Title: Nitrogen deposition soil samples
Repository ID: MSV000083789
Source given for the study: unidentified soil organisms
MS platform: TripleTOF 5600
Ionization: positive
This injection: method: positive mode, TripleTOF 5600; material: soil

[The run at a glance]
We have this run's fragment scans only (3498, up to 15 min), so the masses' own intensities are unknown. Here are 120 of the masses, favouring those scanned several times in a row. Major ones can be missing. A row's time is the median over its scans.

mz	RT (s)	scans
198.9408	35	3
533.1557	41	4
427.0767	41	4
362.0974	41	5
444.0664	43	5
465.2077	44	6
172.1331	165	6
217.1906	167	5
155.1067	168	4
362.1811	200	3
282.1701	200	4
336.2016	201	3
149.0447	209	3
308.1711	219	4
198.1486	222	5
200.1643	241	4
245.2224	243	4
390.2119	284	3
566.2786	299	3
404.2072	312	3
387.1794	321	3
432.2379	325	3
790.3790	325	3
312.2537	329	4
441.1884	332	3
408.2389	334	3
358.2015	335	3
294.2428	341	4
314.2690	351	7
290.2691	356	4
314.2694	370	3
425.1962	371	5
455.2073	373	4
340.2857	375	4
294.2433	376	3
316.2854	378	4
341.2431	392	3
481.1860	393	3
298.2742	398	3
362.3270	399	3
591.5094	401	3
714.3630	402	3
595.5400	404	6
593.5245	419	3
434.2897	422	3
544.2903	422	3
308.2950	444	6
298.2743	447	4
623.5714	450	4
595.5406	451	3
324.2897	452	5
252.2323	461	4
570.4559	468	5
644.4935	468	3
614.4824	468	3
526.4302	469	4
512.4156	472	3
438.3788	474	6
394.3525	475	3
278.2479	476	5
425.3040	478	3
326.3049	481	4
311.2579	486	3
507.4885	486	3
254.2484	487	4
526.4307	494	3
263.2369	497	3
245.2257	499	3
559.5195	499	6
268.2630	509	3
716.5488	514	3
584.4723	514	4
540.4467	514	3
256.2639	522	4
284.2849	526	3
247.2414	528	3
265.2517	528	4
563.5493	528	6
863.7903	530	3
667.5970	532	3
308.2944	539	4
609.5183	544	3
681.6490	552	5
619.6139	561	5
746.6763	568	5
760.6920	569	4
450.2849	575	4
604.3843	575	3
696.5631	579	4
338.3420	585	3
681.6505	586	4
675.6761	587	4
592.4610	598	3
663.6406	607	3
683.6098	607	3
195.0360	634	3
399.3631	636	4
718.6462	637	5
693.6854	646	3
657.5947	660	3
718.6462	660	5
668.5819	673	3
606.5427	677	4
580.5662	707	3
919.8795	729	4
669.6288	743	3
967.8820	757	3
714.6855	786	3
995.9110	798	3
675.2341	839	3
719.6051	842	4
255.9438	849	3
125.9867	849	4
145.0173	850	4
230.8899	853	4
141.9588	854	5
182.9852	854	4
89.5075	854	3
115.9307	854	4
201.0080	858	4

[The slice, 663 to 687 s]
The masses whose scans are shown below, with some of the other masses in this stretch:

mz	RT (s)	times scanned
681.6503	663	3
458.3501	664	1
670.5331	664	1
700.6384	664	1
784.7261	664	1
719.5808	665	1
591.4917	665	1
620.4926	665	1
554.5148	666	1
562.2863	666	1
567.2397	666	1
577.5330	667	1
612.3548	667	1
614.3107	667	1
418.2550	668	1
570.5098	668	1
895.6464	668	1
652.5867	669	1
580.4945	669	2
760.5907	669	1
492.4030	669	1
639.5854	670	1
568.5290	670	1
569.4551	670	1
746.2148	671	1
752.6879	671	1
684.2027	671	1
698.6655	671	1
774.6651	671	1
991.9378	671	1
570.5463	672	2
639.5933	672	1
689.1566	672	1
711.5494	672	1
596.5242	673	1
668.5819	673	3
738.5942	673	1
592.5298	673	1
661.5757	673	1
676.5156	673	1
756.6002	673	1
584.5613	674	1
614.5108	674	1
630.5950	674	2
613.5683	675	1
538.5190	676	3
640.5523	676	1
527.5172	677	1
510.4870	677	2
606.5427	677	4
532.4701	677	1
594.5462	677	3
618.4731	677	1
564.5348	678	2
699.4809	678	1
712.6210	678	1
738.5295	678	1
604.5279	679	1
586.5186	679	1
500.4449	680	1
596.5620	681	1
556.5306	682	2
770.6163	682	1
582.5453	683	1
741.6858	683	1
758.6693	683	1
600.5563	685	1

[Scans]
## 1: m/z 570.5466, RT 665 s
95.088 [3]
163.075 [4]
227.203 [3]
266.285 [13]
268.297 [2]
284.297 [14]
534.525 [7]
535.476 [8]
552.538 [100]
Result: Lipid Cer 35:0;O3 (C35H71NO4, [M+H]+); chains and positions are not fixed.
Fragment ions: 266.285 C18H36N+; 284.297 C18H38NO+; 534.525 C35H68NO2+; 552.538 C35H70NO3+

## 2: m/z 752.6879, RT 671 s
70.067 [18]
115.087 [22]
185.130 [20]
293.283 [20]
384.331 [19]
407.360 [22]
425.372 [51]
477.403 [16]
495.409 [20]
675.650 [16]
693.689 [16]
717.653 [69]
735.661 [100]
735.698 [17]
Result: Tentative composition C45H90N3O5+.
Candidates for C45H86N2O5 [M+NH4]+, with the chance of each: CCCCCCCCC=CCCCCCCCCCC(=O)OC(CCCCCCCCCCC)CCCCCCCC(=O)NC(CCCN)C(=O)O 0.21; CCCCCCCCC=CCCCCCCCCCC(=O)OC(CCCCCCCCCCCCCCCCC)CC(=O)NC(CCCN)C(=O)O (in silico) 0.04; none of these 0.75
Fragment ions: 115.087 C5H11N2O+; 185.130 C9H17N2O2+; 293.283 C20H37O+; 407.360 C25H47N2O2+; 425.372 C25H49N2O3+; 495.409 C30H55O5+; 693.689 C44H89N2O3+; 717.653 C45H85N2O4+; 735.661 C45H87N2O5+

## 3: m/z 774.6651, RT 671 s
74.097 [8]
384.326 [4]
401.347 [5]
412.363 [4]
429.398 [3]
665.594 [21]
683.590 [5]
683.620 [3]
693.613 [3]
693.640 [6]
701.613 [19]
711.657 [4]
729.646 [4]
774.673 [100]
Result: Mass differences fit CH3NO to 729.646. Fragments with one fitting formula: 74.097 C4H12N+. Formula: undetermined. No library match.

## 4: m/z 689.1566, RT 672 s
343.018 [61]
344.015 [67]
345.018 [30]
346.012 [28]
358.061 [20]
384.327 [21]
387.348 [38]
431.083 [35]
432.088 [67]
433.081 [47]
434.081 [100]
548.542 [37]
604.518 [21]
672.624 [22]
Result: Formula candidates: C28H33O20+ 0.47. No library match.

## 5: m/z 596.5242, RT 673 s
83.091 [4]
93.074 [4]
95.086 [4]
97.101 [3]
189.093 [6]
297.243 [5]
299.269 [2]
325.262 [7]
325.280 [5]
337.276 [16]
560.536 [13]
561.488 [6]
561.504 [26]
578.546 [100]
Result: Likely inorganic or metal-containing ion.

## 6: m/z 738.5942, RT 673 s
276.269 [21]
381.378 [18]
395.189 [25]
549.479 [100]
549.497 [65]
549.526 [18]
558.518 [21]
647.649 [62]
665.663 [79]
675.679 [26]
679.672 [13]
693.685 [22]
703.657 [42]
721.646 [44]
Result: Tentative composition C43H80NO8+. This ion alone may not settle the call.

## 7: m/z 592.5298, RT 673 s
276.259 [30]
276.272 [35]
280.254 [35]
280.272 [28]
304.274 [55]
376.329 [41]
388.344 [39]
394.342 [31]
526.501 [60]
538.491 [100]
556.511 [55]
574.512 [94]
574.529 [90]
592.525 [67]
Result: Elutes with scan 1, and the two masses fit one molecule, C35H71NO4, as [M+H]+ there and [M+Na]+ here. From this scan alone: Tentative composition C37H70NO4+.
Fragment ions: 276.272 C19H34N+; 388.344 C22H46NO4+; 526.501 C36H64NO+; 556.511 C37H66NO2+; 592.525 C37H70NO4+ precursor

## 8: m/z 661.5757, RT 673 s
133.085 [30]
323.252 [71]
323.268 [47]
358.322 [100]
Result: Ion C40H78NaO5+, likely [M+Na]+ of C40H78O5; structure open. This ion alone may not settle the call.

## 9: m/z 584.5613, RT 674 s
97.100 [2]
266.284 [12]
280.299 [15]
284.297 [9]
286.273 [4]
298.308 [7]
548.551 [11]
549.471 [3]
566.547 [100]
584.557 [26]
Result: Tentatively the lipid Cer 36:0;O3 (C36H73NO4, [M+H]+).
Fragment ions: 266.284 C18H36N+; 280.299 C19H38N+; 284.297 C18H38NO+; 298.308 C19H40NO+; 566.547 C36H72NO3+; 584.557 C36H74NO4+ precursor

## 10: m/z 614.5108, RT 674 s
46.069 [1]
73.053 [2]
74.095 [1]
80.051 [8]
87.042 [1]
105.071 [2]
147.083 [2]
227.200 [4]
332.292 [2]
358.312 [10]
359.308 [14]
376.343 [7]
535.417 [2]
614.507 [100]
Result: Elutes with scan 1, and the two masses fit one molecule, C35H71NO4, as [M+H]+ there and [M+2Na-H]+ here. From this scan alone: Composition C37H69NNaO4+; not identified further. This ion alone may not settle the call.
Fragment ions: 74.095 C4H12N+; 80.051 C5H6N+; 105.071 C8H9+; 227.200 C14H27O2+; 358.312 C24H40NO+; 376.343 C21H46NO4+; 614.507 C37H69NNaO4+ precursor

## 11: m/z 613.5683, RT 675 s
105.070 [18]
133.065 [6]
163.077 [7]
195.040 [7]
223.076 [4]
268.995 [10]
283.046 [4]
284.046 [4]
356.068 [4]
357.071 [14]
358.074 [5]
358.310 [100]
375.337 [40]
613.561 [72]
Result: Tentative composition C40H73N2O2+. This ion alone may not settle the call.
Fragment ions: 105.070 C8H9+; 133.065 C9H9O+; 163.077 C10H11O2+; 358.310 C24H40NO+; 375.337 C24H43N2O+; 613.561 C40H73N2O2+ precursor

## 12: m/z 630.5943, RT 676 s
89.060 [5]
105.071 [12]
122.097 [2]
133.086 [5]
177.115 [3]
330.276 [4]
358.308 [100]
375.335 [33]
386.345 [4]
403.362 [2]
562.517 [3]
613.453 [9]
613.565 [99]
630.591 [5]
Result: [M+NH4]+ of C40H72N2O2; a weak lead is CCCCCCCCCCCCCCCC(=O)NCc1cccc(CNC(=O)CCCCCCCCCCCCCCC)c1 or something close to it.
Fragment ions: 105.071 C8H9+; 358.308 C24H40NO+; 375.335 C24H43N2O+; 386.345 C26H44NO+; 613.565 C40H73N2O2+; 630.591 C40H76N3O2+ precursor

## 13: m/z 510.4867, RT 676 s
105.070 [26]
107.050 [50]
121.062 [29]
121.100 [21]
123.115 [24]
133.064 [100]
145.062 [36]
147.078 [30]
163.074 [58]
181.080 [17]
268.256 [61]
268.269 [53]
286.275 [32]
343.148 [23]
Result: Tentative composition C32H64NO3+. This ion alone may not settle the call.

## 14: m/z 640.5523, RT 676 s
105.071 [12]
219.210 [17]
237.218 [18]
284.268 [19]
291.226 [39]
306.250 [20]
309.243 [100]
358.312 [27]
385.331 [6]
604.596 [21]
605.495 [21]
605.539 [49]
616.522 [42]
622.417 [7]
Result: Tentative composition C38H74NO6+. This scan alone may not settle the call.

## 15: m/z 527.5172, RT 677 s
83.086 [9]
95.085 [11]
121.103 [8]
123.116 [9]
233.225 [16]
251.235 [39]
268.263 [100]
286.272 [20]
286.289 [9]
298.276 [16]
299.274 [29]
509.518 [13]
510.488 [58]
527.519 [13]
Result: Tentative composition C32H67N2O3+.
Fragment ions: 83.086 C6H11+; 95.085 C7H11+; 121.103 C9H13+; 123.116 C9H15+; 233.225 C17H29+; 251.235 C17H31O+; 268.263 C17H34NO+; 286.272 C17H36NO2+; 298.276 C18H36NO2+; 510.488 C32H64NO3+; 527.519 C32H67N2O3+ precursor

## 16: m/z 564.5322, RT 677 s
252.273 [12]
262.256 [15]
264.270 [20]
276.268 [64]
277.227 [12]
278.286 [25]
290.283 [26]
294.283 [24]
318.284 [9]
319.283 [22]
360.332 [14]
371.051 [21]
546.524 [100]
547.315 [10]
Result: Ion C36H70NO3+, likely [M+H]+ of C36H69NO3; structure open.
Fragment ions: 262.256 C18H32N+; 264.270 C18H34N+; 276.268 C19H34N+; 278.286 C19H36N+; 290.283 C20H36N+; 546.524 C36H68NO2+

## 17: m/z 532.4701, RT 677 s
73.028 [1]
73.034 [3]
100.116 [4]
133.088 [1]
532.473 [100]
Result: Tentative composition C32H63NNaO3+. This ion alone may not settle the call.

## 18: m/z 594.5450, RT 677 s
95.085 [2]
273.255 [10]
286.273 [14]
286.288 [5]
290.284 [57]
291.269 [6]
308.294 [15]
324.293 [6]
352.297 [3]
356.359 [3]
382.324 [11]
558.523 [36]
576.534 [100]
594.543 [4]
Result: Probably Cer 37:2;O3, C37H71NO4, as [M+H]+.
Fragment ions: 273.255 C20H33+; 286.273 C17H36NO2+; 290.284 C20H36N+; 291.269 C20H35O+; 308.294 C20H38NO+; 324.293 C20H38NO2+; 558.523 C37H68NO2+; 576.534 C37H70NO3+; 594.543 C37H72NO4+ precursor

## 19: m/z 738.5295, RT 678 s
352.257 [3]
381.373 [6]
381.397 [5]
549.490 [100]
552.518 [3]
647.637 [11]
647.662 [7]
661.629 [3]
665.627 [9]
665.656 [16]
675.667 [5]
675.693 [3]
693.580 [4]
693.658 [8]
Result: Level 3: PG 32:1 | C38H73O10P | [M+NH4]+.
Fragment ions: 381.373 C25H49O2+; 549.490 C35H65O4+

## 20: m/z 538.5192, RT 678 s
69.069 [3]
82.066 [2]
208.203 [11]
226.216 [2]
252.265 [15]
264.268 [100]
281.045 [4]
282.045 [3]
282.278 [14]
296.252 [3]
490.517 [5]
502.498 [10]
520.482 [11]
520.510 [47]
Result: Fragments are those of a ceramide. Mass fits Cer 18:1;O2/16:0, C34H67NO3, as [M+H]+.
Fragment ions: 264.268 C18H34N+; 282.278 C18H36NO+; 502.498 C34H64NO+; 520.510 C34H66NO2+

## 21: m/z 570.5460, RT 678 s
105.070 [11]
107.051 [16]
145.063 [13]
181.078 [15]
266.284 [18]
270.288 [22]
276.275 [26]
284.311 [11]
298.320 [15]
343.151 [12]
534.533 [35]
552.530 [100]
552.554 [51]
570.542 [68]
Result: Tentative composition C35H72NO4+.

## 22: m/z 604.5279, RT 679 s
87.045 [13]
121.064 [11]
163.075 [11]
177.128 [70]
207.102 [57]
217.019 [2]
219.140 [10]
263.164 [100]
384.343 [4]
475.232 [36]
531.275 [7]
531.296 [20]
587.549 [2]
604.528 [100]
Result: Composition C36H71NNaO4+; not identified further. This ion alone may not settle the call.

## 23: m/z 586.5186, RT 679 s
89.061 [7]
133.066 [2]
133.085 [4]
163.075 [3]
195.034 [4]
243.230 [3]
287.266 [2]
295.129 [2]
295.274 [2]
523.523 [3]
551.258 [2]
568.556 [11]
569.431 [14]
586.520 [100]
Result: Comes out with scan 16, and together they fit one molecule, C36H69NO3, as [M+H]+ there and [M+Na]+ here. From this scan alone: Fragments with one fitting formula: 89.061 C4H9O2+. Commonly read as 89.061 (polyethylene glycol unit), though other structures fit. Formula: undetermined. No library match.

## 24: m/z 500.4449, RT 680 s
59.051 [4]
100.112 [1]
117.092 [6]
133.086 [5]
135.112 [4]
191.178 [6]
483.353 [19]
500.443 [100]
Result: Fragments with one fitting formula: 135.112 C5H15N2O2+, 100.112 C6H14N+. Formula: undetermined. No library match.

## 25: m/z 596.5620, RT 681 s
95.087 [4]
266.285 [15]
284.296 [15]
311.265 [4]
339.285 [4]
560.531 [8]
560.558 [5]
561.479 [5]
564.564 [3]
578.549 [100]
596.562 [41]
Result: Ion C37H74NO4+, likely [M+H]+ of C37H73NO4; structure open. Class: Sphingolipids.
Fragment ions: 266.285 C18H36N+; 284.296 C18H38NO+; 578.549 C37H72NO3+; 596.562 C37H74NO4+ precursor

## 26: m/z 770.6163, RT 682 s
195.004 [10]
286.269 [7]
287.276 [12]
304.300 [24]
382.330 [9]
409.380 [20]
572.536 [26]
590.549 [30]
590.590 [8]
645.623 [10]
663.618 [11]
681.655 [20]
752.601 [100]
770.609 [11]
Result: Ion C44H84NO9+, likely [M+H]+ of C44H83NO9; structure open. Class: Sphingolipids.
Fragment ions: 287.276 C21H35+; 304.300 C21H38N+; 382.330 C23H44NO3+; 409.380 C30H49+; 572.536 C38H70NO2+; 590.549 C38H72NO3+; 590.590 C39H76NO2+; 645.623 C43H81O3+; 752.601 C44H82NO8+; 770.609 C44H84NO9+ precursor

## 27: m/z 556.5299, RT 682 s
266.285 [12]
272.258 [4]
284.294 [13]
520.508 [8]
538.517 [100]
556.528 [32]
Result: Probably Cer 34:0;O3, C34H69NO4, as [M+H]+.
Fragment ions: 266.285 C18H36N+; 272.258 C16H34NO2+; 284.294 C18H38NO+; 520.508 C34H66NO2+; 538.517 C34H68NO3+; 556.528 C34H70NO4+ precursor

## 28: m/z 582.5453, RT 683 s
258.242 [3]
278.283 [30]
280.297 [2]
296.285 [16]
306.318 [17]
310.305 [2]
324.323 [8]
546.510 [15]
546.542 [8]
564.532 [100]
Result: Ion C36H72NO4+, likely [M+H]+ of C36H71NO4; structure open.
Fragment ions: 278.283 C19H36N+; 306.318 C21H40N+; 564.532 C36H70NO3+

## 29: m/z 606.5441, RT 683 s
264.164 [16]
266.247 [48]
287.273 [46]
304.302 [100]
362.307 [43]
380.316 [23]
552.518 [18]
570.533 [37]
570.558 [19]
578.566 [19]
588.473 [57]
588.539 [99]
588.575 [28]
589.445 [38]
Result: Appears at about the same time as scan 9, and together they fit one molecule, C36H73NO4, as [M+H]+ there and [M+Na]+ here. From this scan alone: Tentative composition C38H72NO4+.
Fragment ions: 266.247 C17H32NO+; 287.273 C21H35+; 304.302 C21H38N+; 362.307 C23H40NO2+; 380.316 C23H42NO3+; 552.518 C38H66NO+; 588.539 C38H70NO3+

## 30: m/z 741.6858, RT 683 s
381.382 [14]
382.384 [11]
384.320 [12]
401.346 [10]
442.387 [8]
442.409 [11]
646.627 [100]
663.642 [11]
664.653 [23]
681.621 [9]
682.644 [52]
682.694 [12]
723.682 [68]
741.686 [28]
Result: Tentative composition C48H89N2O3+.
Fragment ions: 381.382 C24H49N2O+; 401.346 C27H45O2+; 442.409 C30H52NO+; 646.627 C46H80N+; 663.642 C42H83N2O3+; 681.621 C46H81O3+; 682.644 C46H84NO2+; 682.694 C47H88NO+; 723.682 C48H87N2O2+; 741.686 C48H89N2O3+ precursor

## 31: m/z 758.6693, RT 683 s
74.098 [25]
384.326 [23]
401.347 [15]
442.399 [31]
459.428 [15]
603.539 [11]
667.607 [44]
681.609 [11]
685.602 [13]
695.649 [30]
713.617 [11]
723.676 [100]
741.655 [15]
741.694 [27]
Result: Mass differences fit C2H7N to 713.617, C3H9NO2 to 667.607. Fragments with one fitting formula: 74.098 C4H12N+. Formula: undetermined. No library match.

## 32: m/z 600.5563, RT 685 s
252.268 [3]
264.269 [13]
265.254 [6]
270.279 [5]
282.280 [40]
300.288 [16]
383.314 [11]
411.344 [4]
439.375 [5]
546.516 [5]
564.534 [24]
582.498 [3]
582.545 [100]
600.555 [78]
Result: Ion C36H74NO5+, likely [M+H]+ of C36H73NO5; structure open. Class: Sphingolipids.
Fragment ions: 264.269 C18H34N+; 265.254 C18H33O+; 270.279 C17H36NO+; 282.280 C18H36NO+; 300.288 C18H38NO2+; 564.534 C36H70NO3+; 582.545 C36H72NO4+; 600.555 C36H74NO5+ precursor

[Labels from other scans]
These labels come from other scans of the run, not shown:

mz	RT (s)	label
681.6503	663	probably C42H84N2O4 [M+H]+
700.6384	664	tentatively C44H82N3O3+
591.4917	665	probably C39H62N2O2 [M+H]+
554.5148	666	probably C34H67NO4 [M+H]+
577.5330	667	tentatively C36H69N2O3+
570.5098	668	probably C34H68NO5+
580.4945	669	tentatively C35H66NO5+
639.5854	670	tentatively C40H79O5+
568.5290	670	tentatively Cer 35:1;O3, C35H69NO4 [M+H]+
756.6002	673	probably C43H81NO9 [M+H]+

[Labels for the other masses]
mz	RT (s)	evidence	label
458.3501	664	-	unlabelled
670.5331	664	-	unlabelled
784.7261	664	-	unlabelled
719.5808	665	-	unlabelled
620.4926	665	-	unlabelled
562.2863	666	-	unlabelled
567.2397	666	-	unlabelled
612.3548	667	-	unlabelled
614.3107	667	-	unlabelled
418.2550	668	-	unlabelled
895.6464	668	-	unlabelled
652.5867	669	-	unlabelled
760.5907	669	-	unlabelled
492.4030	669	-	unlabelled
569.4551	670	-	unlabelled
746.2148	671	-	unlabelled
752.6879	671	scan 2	tentatively C45H90N3O5+
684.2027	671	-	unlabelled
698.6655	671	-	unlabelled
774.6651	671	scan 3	unlabelled
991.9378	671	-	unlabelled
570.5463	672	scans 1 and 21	Cer 35:0;O3, C35H71NO4 [M+H]+
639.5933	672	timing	probably [M+H]+ of the molecule that gives 661.5757 (C40H78O5)
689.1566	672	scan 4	unlabelled
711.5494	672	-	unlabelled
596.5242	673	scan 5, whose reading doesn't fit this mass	unlabelled
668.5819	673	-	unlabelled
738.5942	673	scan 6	tentatively C43H80NO8+
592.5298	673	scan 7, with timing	tentatively C37H70NO4+, though it may just be [M+Na]+ of the molecule that gives 570.5463 (Cer 35:0;O3)
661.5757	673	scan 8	probably C40H78O5 [M+Na]+
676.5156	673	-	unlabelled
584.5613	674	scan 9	tentatively Cer 36:0;O3, C36H73NO4 [M+H]+
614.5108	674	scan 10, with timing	probably C37H69NNaO4+, though it may just be [M+2Na-H]+ of the molecule that gives 570.5463 (Cer 35:0;O3)
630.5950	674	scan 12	tentatively CCCCCCCCCCCCCCCC(=O)NCc1cccc(CNC(=O)CCCCCCCCCCCCCCC)c1 or an isomer, C40H72N2O2 [M+NH4]+
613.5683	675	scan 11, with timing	probably [M+H]+ of the molecule that gives 630.5950 (C40H72N2O2)
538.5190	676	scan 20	Cer 18:1;O2/16:0, C34H67NO3 [M+H]+
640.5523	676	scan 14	tentatively C38H74NO6+
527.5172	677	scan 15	tentatively C32H67N2O3+
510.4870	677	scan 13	tentatively C32H64NO3+
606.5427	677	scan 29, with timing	tentatively C38H72NO4+, though it may just be [M+Na]+ of the molecule that gives 584.5613 (tentatively Cer 36:0;O3)
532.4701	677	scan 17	tentatively C32H63NNaO3+
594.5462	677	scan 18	likely Cer 37:2;O3, C37H71NO4 [M+H]+
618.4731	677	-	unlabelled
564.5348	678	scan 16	probably C36H69NO3 [M+H]+
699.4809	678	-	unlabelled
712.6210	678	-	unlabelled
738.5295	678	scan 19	PG 32:1 or its isomer BMP, C38H73O10P [M+NH4]+
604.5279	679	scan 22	probably C36H71NNaO4+
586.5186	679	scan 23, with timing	probably [M+Na]+ of the molecule that gives 564.5348 (C36H69NO3)
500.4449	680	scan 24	unlabelled
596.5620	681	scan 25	probably C37H73NO4 [M+H]+
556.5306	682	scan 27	likely Cer 34:0;O3, C34H69NO4 [M+H]+
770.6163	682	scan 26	probably C44H83NO9 [M+H]+
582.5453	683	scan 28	probably C36H71NO4 [M+H]+
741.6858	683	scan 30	tentatively C48H89N2O3+
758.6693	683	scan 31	unlabelled
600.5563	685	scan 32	probably C36H73NO5 [M+H]+

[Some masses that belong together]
- At 673 s, 2 masses probably come from one molecule, C40H78O5: 661.5757 [M+Na]+ and 639.5933 [M+H]+.
- At 674 s, 2 masses probably come from one molecule, tentatively CCCCCCCCCCCCCCCC(=O)NCc1cccc(CNC(=O)CCCCCCCCCCCCCCC)c1 or an isomer (C40H72N2O2): 630.5950 [M+NH4]+ and 613.5683 [M+H]+.
- At 678 s, 2 masses probably come from one molecule, C36H69NO3: 564.5348 [M+H]+ and 586.5186 [M+Na]+.